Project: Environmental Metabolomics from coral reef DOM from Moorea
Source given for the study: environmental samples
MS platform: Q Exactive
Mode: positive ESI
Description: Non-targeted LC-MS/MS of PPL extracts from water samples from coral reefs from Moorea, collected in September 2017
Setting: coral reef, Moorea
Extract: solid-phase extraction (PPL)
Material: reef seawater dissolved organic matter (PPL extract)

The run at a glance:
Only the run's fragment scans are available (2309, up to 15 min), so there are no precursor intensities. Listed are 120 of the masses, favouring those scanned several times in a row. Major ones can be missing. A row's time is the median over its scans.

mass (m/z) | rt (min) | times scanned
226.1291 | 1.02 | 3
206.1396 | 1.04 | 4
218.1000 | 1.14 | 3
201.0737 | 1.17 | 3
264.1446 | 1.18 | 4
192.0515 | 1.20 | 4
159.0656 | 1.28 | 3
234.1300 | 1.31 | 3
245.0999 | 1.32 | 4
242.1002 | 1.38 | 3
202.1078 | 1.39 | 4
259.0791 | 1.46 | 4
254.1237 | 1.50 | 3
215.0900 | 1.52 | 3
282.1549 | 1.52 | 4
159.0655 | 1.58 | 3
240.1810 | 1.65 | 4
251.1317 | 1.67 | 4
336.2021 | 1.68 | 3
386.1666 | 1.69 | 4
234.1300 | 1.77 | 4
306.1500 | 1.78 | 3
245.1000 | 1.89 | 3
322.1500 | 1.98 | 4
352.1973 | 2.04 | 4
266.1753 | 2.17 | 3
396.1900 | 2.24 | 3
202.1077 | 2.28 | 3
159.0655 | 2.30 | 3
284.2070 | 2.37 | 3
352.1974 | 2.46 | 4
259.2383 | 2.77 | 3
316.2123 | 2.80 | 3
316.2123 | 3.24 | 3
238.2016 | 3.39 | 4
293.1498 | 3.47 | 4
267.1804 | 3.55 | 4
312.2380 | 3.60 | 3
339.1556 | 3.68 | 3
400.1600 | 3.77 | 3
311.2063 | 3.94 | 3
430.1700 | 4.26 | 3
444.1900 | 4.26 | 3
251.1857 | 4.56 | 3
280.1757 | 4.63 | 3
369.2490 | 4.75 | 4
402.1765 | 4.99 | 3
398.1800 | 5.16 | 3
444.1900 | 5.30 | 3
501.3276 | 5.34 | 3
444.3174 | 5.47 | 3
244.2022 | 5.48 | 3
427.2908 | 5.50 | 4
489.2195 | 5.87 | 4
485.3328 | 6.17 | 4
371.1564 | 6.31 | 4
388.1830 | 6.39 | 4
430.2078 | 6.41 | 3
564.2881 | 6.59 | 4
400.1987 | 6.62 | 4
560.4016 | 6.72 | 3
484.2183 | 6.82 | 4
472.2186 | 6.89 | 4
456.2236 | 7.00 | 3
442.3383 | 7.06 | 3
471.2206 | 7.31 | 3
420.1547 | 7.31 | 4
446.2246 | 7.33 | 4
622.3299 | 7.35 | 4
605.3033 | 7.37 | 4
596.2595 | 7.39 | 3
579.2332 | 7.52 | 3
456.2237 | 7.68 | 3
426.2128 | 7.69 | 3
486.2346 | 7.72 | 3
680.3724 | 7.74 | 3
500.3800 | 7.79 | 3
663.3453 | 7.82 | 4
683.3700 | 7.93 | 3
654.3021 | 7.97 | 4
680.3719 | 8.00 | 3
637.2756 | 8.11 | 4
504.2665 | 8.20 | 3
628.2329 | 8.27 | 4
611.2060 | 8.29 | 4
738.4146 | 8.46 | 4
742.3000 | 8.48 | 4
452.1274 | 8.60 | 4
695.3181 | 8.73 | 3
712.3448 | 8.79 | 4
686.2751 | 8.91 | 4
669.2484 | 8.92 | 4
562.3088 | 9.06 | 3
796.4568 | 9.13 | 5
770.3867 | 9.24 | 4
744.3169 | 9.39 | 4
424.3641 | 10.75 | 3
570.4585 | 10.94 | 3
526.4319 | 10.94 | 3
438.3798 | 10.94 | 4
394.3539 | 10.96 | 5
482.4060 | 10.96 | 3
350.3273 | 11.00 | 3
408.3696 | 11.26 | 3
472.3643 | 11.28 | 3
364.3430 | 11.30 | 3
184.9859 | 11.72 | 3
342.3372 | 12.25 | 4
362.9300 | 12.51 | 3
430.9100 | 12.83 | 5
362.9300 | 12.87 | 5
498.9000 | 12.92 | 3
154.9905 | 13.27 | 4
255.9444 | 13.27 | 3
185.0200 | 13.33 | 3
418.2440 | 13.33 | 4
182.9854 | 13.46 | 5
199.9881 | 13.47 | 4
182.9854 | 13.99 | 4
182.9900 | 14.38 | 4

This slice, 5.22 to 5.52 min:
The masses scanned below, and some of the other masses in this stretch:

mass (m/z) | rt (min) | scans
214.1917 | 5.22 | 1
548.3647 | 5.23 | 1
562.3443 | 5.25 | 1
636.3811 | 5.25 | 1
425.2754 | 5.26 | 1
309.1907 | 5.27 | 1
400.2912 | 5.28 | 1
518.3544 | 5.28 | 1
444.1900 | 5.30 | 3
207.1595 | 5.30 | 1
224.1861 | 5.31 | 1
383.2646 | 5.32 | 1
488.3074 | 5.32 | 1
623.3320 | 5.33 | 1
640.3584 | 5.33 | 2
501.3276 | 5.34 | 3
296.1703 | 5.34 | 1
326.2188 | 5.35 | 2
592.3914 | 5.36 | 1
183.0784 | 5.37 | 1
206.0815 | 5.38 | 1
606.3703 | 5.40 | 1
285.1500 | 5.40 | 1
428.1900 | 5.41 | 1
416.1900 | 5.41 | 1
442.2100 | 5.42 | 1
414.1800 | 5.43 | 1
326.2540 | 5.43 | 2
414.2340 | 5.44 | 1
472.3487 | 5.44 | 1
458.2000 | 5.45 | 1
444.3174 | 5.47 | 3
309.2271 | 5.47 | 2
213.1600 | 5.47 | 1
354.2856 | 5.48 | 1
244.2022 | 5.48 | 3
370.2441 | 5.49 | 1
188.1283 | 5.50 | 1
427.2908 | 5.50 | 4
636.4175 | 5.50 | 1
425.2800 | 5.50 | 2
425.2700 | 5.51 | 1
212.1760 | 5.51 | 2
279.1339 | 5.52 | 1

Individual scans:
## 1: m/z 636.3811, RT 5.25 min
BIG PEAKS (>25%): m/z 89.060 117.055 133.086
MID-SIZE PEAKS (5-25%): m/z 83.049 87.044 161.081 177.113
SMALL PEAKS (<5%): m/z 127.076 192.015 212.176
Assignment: Likely COC(=O)COCCOCCOCCOCCOCCOCCOCCOCCOCCOCCOCCOCCO (C27H54O15, [M+NH4]+).
Peak formulas, by exact mass:
83.049 C5H7O+
87.044 C4H7O2+
89.060 C4H9O2+ (*CCOCCO)
117.055 C5H9O3+
133.086 C6H13O3+ (*CCOCCOCCO)
161.081 C7H13O4+
177.113 C8H17O4+ (*CCOCCOCCOCCO)
Chance of each structure for C27H54O15 [M+NH4]+:
0.73 COC(=O)COCCOCCOCCOCCOCCOCCOCCOCCOCCOCCOCCOCCO
0.06 O=C(O)CCOCCOCCOCCOCCOCCOCCOCCOCCOCCOCCOCCOCCO
0.21 other

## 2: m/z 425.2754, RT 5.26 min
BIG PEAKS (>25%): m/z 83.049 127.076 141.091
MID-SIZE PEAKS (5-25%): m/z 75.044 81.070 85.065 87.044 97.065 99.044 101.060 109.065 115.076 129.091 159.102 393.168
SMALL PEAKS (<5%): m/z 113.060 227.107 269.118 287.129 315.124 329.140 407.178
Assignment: Tentative composition C20H41O9+.
Peak formulas, by exact mass:
75.044 C3H7O2+
81.070 C6H9+
83.049 C5H7O+
85.065 C5H9O+
87.044 C4H7O2+
97.065 C6H9O+
99.044 C5H7O2+
101.060 C5H9O2+
109.065 C7H9O+
113.060 C6H9O2+
115.076 C6H11O2+
127.076 C7H11O2+
129.091 C7H13O2+
141.091 C8H13O2+
159.102 C8H15O3+
227.107 C15H15O2+

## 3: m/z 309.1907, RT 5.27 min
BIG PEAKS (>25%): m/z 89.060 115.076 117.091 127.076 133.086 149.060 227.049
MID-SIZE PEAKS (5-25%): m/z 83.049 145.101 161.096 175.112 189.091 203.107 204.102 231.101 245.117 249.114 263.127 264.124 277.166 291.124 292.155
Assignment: Tentative composition C14H29O7+. Another ion of the same compound would help confirm this.
Peak formulas, by exact mass:
83.049 C5H7O+
89.060 C4H9O2+
115.076 C6H11O2+ loss of C8H18O5
117.091 C6H13O2+ loss of C8H16O5
127.076 C7H11O2+
133.086 C6H13O3+ loss of C8H16O4
145.101 C11H13+
149.060 C9H9O2+
161.096 C11H13O+
175.112 C12H15O+
277.166 C13H25O6+ loss of CH4O

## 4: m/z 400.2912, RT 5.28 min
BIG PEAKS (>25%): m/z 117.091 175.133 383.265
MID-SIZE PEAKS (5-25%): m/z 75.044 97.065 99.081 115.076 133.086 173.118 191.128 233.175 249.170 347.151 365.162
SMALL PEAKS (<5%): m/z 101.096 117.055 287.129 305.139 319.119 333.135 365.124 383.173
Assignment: C18H42NO8+; most likely C18H38O8 as [M+NH4]+. No structure assigned.
Peak formulas, by exact mass:
75.044 C3H7O2+
97.065 C6H9O+
99.081 C6H11O+
115.076 C6H11O2+
117.091 C6H13O2+
133.086 C6H13O3+
173.118 C9H17O3+
175.133 C9H19O3+
191.128 C9H19O4+
383.265 C18H39O8+ loss of NH3
Chance of each structure for C18H38O8 [M+NH4]+:
0.07 CC(CO)OCC(C)OCC(C)OCC(C)OCC(C)OCC(O)CO (in silico)
0.04 CC(O)COC(C)COC(C)COC(C)COC(C)COCC(O)CO (in silico)
0.89 other

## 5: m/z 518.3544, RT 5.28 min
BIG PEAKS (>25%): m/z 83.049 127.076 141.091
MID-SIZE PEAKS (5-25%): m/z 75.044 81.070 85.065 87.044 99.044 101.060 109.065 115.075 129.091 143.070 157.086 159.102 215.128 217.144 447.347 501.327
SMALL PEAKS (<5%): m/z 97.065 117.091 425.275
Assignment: C23H52NO11+; most likely C23H48O11 as [M+NH4]+. No structure assigned.
Peak formulas, by exact mass:
75.044 C3H7O2+
81.070 C6H9+
83.049 C5H7O+
85.065 C5H9O+
87.044 C4H7O2+
97.065 C6H9O+
99.044 C5H7O2+
101.060 C5H9O2+
109.065 C7H9O+
115.075 C6H11O2+
117.091 C6H13O2+
127.076 C7H11O2+
129.091 C7H13O2+
141.091 C8H13O2+
143.070 C7H11O3+
157.086 C8H13O3+
159.102 C8H15O3+
215.128 C11H19O4+
217.144 C11H21O4+
425.275 C20H41O9+
501.327 C23H49O11+ loss of NH3

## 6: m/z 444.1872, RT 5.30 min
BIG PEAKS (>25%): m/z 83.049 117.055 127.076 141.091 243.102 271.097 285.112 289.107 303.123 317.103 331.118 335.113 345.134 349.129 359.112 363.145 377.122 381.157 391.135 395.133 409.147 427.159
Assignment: C20H30NO10+; most likely C20H26O10 as [M+NH4]+. No structure assigned.
Peak formulas, by exact mass:
83.049 C5H7O+
117.055 C5H9O3+
127.076 C7H11O2+
141.091 C8H13O2+
243.102 C15H15O3+
285.112 C17H17O4+
303.123 C17H19O5+
317.103 C17H17O6+
331.118 C18H19O6+
335.113 C17H19O7+
345.134 C19H21O6+
349.129 C18H21O7+
359.112 C19H19O7+
363.145 C19H23O7+
395.133 C19H23O9+
427.159 C20H27O10+ loss of NH3

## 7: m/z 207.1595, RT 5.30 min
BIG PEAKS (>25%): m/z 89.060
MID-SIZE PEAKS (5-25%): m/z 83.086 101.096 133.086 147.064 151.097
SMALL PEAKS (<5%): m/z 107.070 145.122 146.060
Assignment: C10H22O4, seen as [M+H]+; assigned to Triethylene glycol monobutyl ether, CCCCOCCOCCOCCO. Class: Organooxygen compounds.
Peak formulas, by exact mass:
83.086 C6H11+
89.060 C4H9O2+ (*CCOCCO)
101.096 C6H13O+ (*CCOCCCC)
133.086 C6H13O3+ (*CCOCCOCCO)
151.097 C6H15O4+ (*OCCOCCOCCO)
Chance of each structure for C10H22O4 [M+H]+:
0.97 Triethylene glycol monobutyl ether, CCCCOCCOCCOCCO
0.03 other

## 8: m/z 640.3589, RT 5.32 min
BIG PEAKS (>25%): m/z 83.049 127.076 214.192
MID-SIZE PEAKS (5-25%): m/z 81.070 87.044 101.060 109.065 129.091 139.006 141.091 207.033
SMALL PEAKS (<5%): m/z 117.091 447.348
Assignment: Tentative composition C26H58NO14S+.

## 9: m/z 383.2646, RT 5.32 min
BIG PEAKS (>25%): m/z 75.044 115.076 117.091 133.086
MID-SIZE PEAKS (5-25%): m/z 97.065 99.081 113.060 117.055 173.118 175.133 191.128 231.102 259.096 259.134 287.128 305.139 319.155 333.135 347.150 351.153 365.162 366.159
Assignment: Appears at about the same time as scan 4, and together they fit one molecule, C18H38O8, as [M+NH4]+ there and [M+H]+ here. That would make the ion C18H39O8+.
Peak formulas, by exact mass:
75.044 C3H7O2+
97.065 C6H9O+
99.081 C6H11O+
113.060 C6H9O2+
115.076 C6H11O2+
117.055 C5H9O3+
117.091 C6H13O2+
133.086 C6H13O3+
173.118 C9H17O3+
175.133 C9H19O3+
191.128 C9H19O4+ loss of C9H20O4

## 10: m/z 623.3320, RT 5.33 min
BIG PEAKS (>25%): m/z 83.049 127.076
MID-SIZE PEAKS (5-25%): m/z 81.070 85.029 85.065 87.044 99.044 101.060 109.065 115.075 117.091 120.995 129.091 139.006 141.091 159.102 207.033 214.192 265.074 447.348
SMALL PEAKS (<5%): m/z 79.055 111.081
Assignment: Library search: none. Formula candidates: C26H55O14S+, score 0.12. Small ions: 159.102 C8H15O3+, 141.091 C8H13O2+, 129.091 C7H13O2+, 127.076 C7H11O2+, 117.091 C6H13O2+, 115.075 C6H11O2+, 109.065 C7H9O+, 101.060 C5H9O2+, 99.044 C5H7O2+, 87.044 C4H7O2+, 85.065 C5H9O+, 85.029 C4H5O2+, 83.049 C5H7O+, 81.070 C6H9+.

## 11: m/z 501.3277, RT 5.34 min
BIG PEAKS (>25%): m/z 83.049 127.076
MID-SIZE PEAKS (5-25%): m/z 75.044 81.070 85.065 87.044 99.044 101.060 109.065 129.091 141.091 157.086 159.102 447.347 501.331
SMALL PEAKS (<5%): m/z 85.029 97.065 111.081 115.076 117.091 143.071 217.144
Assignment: Elutes with scan 5, and the two masses fit one molecule, C23H48O11, as [M+NH4]+ there and [M+H]+ here. So this ion is probably C23H49O11+.
Peak formulas, by exact mass:
75.044 C3H7O2+
81.070 C6H9+
83.049 C5H7O+
85.029 C4H5O2+
85.065 C5H9O+
87.044 C4H7O2+
99.044 C5H7O2+
101.060 C5H9O2+
109.065 C7H9O+
115.076 C6H11O2+
117.091 C6H13O2+
127.076 C7H11O2+
129.091 C7H13O2+
141.091 C8H13O2+
157.086 C8H13O3+
159.102 C8H15O3+
217.144 C11H21O4+
501.331 C23H49O11+ precursor

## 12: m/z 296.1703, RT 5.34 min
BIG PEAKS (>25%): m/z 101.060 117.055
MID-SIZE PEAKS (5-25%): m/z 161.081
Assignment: C12H26NO7+; most likely C12H22O7 as [M+NH4]+. No structure assigned.
Peak formulas, by exact mass:
101.060 C5H9O2+ loss of C7H17NO5
117.055 C5H9O3+ loss of C7H17NO4
161.081 C7H13O4+ loss of C5H13NO3

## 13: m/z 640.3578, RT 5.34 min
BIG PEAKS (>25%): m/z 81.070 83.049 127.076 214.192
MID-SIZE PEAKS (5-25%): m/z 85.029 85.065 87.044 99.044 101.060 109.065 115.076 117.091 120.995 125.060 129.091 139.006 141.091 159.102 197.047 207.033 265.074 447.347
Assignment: Tentative composition C26H58NO14S+.
Peak formulas, by exact mass:
81.070 C6H9+
83.049 C5H7O+
85.029 C4H5O2+
85.065 C5H9O+
87.044 C4H7O2+
99.044 C5H7O2+
101.060 C5H9O2+
109.065 C7H9O+
115.076 C6H11O2+
117.091 C6H13O2+
120.995 C3H5O3S+
125.060 C7H9O2+
127.076 C7H11O2+
129.091 C7H13O2+
139.006 C3H7O4S+
141.091 C8H13O2+
159.102 C8H15O3+
207.033 C7H11O5S+

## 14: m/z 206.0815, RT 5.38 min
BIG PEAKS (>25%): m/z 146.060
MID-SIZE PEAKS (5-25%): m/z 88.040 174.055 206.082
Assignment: C11H12NO3+; most likely C11H11NO3 as [M+H]+. No structure assigned.
Peak formulas, by exact mass:
88.040 C3H6NO2+ loss of C8H6O
146.060 C9H8NO+ loss of C2H4O2
174.055 C10H8NO2+ loss of CH4O
206.082 C11H12NO3+ precursor

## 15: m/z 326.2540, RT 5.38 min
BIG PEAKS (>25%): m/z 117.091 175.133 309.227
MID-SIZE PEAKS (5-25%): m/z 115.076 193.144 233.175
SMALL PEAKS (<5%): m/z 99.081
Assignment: [M+NH4]+ of C15H32O6; a weak lead is PPG (5), CC(O)COC(C)COC(C)COC(C)COC(C)CO or something close to it. Class: Organooxygen compounds.
Peak formulas, by exact mass:
115.076 C6H11O2+
117.091 C6H13O2+
175.133 C9H19O3+
193.144 C9H21O4+ loss of C6H15NO2
233.175 C12H25O4+
309.227 C15H33O6+ loss of NH3
Chance of each structure for C15H32O6 [M+NH4]+:
0.33 PPG (5), CC(O)COC(C)COC(C)COC(C)COC(C)CO
0.22 OCCCOCCCOCCCOCCCOCCCO
0.06 CC(O)COCC(C)OCC(C)OCC(C)OCC(C)O (in silico)
0.04 CC(O)COC(C)COCC(C)OCC(C)OCC(C)O
0.03 CC(O)COCC(C)OC(C)COCC(C)OC(C)CO
0.32 other

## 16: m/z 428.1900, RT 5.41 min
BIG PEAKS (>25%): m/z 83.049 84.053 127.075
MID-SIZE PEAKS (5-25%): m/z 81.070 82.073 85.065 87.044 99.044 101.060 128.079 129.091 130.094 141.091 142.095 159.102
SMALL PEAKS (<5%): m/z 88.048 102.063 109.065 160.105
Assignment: Tentative composition C20H30NO9+. A better scan would help confirm this.
Peak formulas, by exact mass:
81.070 C6H9+
83.049 C5H7O+
85.065 C5H9O+
87.044 C4H7O2+
99.044 C5H7O2+
101.060 C5H9O2+
109.065 C7H9O+
127.075 C7H11O2+
129.091 C7H13O2+
141.091 C8H13O2+
159.102 C8H15O3+

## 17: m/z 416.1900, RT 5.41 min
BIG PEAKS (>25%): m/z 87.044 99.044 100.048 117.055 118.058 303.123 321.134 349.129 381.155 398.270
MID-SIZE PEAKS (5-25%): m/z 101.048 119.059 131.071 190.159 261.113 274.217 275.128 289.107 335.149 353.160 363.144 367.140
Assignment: Tentative composition C19H30NO9+. A better scan would help confirm this.
Peak formulas, by exact mass:
87.044 C4H7O2+
99.044 C5H7O2+
117.055 C5H9O3+
131.071 C6H11O3+
190.159 C13H20N+
275.128 C16H19O4+
289.107 C16H17O5+
303.123 C17H19O5+
321.134 C17H21O6+
335.149 C18H23O6+
349.129 C18H21O7+
353.160 C18H25O7+ loss of CH5NO2
363.144 C19H23O7+ loss of 2 H2O + NH3
367.140 C18H23O8+
381.155 C19H25O8+ loss of H2O + NH3

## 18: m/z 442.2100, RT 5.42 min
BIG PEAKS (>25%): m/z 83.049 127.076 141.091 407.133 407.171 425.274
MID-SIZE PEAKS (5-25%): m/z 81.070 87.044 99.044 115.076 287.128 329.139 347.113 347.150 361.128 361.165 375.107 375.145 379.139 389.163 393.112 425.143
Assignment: C21H32NO9+; most likely C21H28O9 as [M+NH4]+. No structure assigned. A better scan would help confirm this.
Peak formulas, by exact mass:
81.070 C6H9+
83.049 C5H7O+
87.044 C4H7O2+
99.044 C5H7O2+
115.076 C6H11O2+
127.076 C7H11O2+
141.091 C8H13O2+
329.139 C19H21O5+
347.113 C18H19O7+
347.150 C19H23O6+
361.128 C19H21O7+
361.165 C20H25O6+
375.145 C20H23O7+
379.139 C19H23O8+
407.171 C21H27O8+ loss of H2O + NH3

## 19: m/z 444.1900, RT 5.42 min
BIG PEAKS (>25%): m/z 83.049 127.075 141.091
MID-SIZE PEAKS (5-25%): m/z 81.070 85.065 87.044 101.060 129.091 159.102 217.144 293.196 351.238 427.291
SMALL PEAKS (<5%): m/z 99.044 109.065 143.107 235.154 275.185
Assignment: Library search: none. Formula candidates: C19H31N3O7P+, score 0.45. Small ions: 159.102 C8H15O3+, 141.091 C8H13O2+, 129.091 C7H13O2+, 127.075 C7H11O2+, 101.060 C5H9O2+, 87.044 C4H7O2+, 85.065 C5H9O+, 83.049 C5H7O+, 81.070 C6H9+.

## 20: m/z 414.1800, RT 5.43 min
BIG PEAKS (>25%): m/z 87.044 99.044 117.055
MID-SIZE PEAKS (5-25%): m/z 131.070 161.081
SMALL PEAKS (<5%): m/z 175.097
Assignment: Likely metal adduct ion. A better scan would help confirm this.

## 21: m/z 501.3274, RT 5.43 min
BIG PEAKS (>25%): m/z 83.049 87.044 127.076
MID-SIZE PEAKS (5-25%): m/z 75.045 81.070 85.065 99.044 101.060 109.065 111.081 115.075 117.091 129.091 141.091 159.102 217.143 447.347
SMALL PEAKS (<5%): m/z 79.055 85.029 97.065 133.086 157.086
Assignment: Elutes with scan 5, and together they fit one molecule, C23H48O11, as [M+NH4]+ there and [M+H]+ here. Going by this scan only: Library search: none. Formula candidates: C23H49O11+, score 0.38. Small ions: 159.102 C8H15O3+, 141.091 C8H13O2+, 129.091 C7H13O2+, 127.076 C7H11O2+, 117.091 C6H13O2+, 115.075 C6H11O2+, 111.081 C7H11O+, 109.065 C7H9O+, 101.060 C5H9O2+, 99.044 C5H7O2+, 87.044 C4H7O2+, 85.065 C5H9O+, 83.049 C5H7O+, 81.070 C6H9+, 75.045 C3H7O2+.

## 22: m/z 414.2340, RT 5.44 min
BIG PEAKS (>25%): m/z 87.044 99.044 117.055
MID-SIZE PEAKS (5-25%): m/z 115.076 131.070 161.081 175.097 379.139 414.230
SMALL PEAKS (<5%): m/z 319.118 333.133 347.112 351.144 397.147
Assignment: C17H36NO10+; most likely C17H32O10 as [M+NH4]+. No structure assigned. Class: Carboxylic acids and derivatives.
Peak formulas, by exact mass:
87.044 C4H7O2+
99.044 C5H7O2+
115.076 C6H11O2+
117.055 C5H9O3+
131.070 C6H11O3+
161.081 C7H13O4+
175.097 C8H15O4+
414.230 C17H36NO10+ precursor
Chance of each structure for C17H32O10 [M+NH4]+:
0.22 COC(=O)CCOCCOCCOCCOCCOCCOCCC(=O)O
0.10 COC(=O)CCOCCOCCOCCOCCOCCOCC(=O)OC
0.68 other

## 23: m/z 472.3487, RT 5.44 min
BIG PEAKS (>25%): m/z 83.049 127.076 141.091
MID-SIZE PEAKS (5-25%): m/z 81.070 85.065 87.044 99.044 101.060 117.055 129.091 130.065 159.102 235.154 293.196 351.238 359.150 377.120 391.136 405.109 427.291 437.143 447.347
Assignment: Tentative composition C22H50NO9+.
Peak formulas, by exact mass:
81.070 C6H9+
83.049 C5H7O+
85.065 C5H9O+
87.044 C4H7O2+
99.044 C5H7O2+
101.060 C5H9O2+
117.055 C5H9O3+
127.076 C7H11O2+
129.091 C7H13O2+
141.091 C8H13O2+
159.102 C8H15O3+
235.154 C11H23O5+
427.291 C20H43O9+ loss of C2H7N

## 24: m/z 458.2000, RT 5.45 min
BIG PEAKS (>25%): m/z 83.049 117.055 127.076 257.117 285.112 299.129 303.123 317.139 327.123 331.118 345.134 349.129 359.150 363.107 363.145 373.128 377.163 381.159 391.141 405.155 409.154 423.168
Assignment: C21H32NO10+; most likely C21H28O10 as [M+NH4]+. No structure assigned.
Peak formulas, by exact mass:
83.049 C5H7O+
117.055 C5H9O3+
127.076 C7H11O2+
299.129 C18H19O4+
317.139 C18H21O5+
327.123 C19H19O5+
331.118 C18H19O6+
345.134 C19H21O6+
349.129 C18H21O7+
359.150 C20H23O6+
363.107 C18H19O8+
363.145 C19H23O7+
373.128 C20H21O7+
405.155 C21H25O8+ loss of 2 H2O + NH3

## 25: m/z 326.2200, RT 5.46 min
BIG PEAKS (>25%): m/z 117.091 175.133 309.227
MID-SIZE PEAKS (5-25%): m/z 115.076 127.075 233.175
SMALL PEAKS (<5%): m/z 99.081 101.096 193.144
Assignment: C14H32NO7+; most likely C14H28O7 as [M+NH4]+. No structure assigned.
Peak formulas, by exact mass:
99.081 C6H11O+
115.076 C6H11O2+
117.091 C6H13O2+
127.075 C7H11O2+
175.133 C9H19O3+ loss of C5H13NO4
233.175 C12H25O4+ loss of C2H7NO3

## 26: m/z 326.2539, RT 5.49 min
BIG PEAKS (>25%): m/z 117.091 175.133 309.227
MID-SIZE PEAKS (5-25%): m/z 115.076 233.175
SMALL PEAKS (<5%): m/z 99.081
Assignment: [M+NH4]+ of C15H32O6; a weak lead is PPG (5), CC(O)COC(C)COC(C)COC(C)COC(C)CO or something close to it. Class: Organooxygen compounds.
Peak formulas, by exact mass:
99.081 C6H11O+
115.076 C6H11O2+
117.091 C6H13O2+
175.133 C9H19O3+
233.175 C12H25O4+
309.227 C15H33O6+ loss of NH3
Chance of each structure for C15H32O6 [M+NH4]+:
0.33 PPG (5), CC(O)COC(C)COC(C)COC(C)COC(C)CO
0.22 OCCCOCCCOCCCOCCCOCCCO
0.06 CC(O)COCC(C)OCC(C)OCC(C)OCC(C)O (in silico)
0.04 CC(O)COC(C)COCC(C)OCC(C)OCC(C)O
0.03 CC(O)COCC(C)OC(C)COCC(C)OC(C)CO
0.32 other

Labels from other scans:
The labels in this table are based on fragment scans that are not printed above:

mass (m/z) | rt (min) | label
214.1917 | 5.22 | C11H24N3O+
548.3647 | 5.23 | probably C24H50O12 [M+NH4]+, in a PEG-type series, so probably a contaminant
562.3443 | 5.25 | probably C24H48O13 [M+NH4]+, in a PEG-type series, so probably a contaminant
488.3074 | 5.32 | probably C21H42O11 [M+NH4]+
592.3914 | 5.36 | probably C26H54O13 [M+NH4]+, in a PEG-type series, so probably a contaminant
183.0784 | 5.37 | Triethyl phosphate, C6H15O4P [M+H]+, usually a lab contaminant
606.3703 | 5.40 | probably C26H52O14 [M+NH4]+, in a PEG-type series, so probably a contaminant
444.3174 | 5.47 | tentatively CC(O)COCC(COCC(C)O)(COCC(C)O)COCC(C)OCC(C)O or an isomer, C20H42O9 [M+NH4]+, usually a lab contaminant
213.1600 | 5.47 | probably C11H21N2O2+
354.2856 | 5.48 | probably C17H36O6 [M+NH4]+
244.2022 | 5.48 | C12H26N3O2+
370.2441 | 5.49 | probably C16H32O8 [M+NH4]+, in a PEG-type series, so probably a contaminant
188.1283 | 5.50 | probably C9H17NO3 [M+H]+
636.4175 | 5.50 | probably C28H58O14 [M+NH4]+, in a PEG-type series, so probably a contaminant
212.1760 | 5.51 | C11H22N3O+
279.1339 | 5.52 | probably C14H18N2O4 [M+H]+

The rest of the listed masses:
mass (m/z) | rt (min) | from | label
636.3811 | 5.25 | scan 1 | likely COC(=O)COCCOCCOCCOCCOCCOCCOCCOCCOCCOCCOCCOCCO, C27H54O15 [M+NH4]+, usually a lab contaminant
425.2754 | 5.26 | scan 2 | tentatively C20H41O9+
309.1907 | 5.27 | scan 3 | tentatively C14H29O7+
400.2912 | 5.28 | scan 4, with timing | probably [M+NH4]+ of the molecule that gives 383.2646 (C18H38O8)
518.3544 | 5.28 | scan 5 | probably C23H48O11 [M+NH4]+
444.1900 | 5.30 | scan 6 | probably C20H26O10 [M+NH4]+
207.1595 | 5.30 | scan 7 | Triethylene glycol monobutyl ether, C10H22O4 [M+H]+, usually a lab contaminant
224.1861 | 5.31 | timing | probably [M+NH4]+ of the molecule that gives 207.1595 (Triethylene glycol monobutyl ether), usually a lab contaminant
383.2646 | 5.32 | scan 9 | probably C18H38O8 [M+H]+
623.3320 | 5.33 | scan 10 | no label
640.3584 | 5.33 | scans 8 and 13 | tentatively C26H58NO14S+
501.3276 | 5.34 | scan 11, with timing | probably [M+H]+ of the molecule that gives 518.3544 (C23H48O11)
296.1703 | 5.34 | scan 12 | probably C12H22O7 [M+NH4]+, in a PEG-type series, so probably a contaminant
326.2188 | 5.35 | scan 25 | probably C14H28O7 [M+NH4]+, in a PEG-type series, so probably a contaminant
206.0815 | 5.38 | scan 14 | probably C11H11NO3 [M+H]+
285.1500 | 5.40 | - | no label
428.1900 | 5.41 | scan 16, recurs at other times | tentatively C20H30NO9+ (perhaps background, or a peak's tail)
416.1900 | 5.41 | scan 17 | tentatively C19H30NO9+
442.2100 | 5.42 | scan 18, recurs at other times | probably C21H28O9 [M+NH4]+ (perhaps background, or a peak's tail)
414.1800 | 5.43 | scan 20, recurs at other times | probably a metal adduct ion (perhaps background, or a peak's tail)
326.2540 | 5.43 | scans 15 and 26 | tentatively PPG (5) or an isomer, C15H32O6 [M+NH4]+, usually a lab contaminant
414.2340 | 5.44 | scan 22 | probably C17H32O10 [M+NH4]+, in a PEG-type series, so probably a contaminant
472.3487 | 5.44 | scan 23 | tentatively C22H50NO9+
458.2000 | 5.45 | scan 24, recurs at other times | probably C21H28O10 [M+NH4]+ (perhaps background, or a peak's tail)
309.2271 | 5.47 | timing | probably [M+H]+ of the molecule that gives 326.2540 (tentatively PPG (5) or an isomer), usually a lab contaminant
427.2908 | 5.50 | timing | probably [M+H]+ of the molecule that gives 444.3174 (tentatively CC(O)COCC(COCC(C)O)(COCC(C)O)COCC(C)OCC(C)O or an isomer), usually a lab contaminant
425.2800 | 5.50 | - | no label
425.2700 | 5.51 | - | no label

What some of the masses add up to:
- At 5.28 min, 2 masses probably come from one molecule, C23H48O11: 518.3544 [M+NH4]+ and 501.3276 [M+H]+.
- At 5.30 min, 2 masses probably come from one molecule, Triethylene glycol monobutyl ether (C10H22O4), usually a lab contaminant: 207.1595 [M+H]+ and 224.1861 [M+NH4]+.
- At 5.32 min, 2 masses probably come from one molecule, C18H38O8: 383.2646 [M+H]+ and 400.2912 [M+NH4]+.
- At 5.43 min, 2 masses probably come from one molecule, tentatively PPG (5) or an isomer (C15H32O6), usually a lab contaminant: 326.2540 [M+NH4]+ and 309.2271 [M+H]+.
- At 5.47 min, 2 masses probably come from one molecule, tentatively CC(O)COCC(COCC(C)O)(COCC(C)O)COCC(C)OCC(C)O or an isomer (C20H42O9), usually a lab contaminant: 444.3174 [M+NH4]+ and 427.2908 [M+H]+.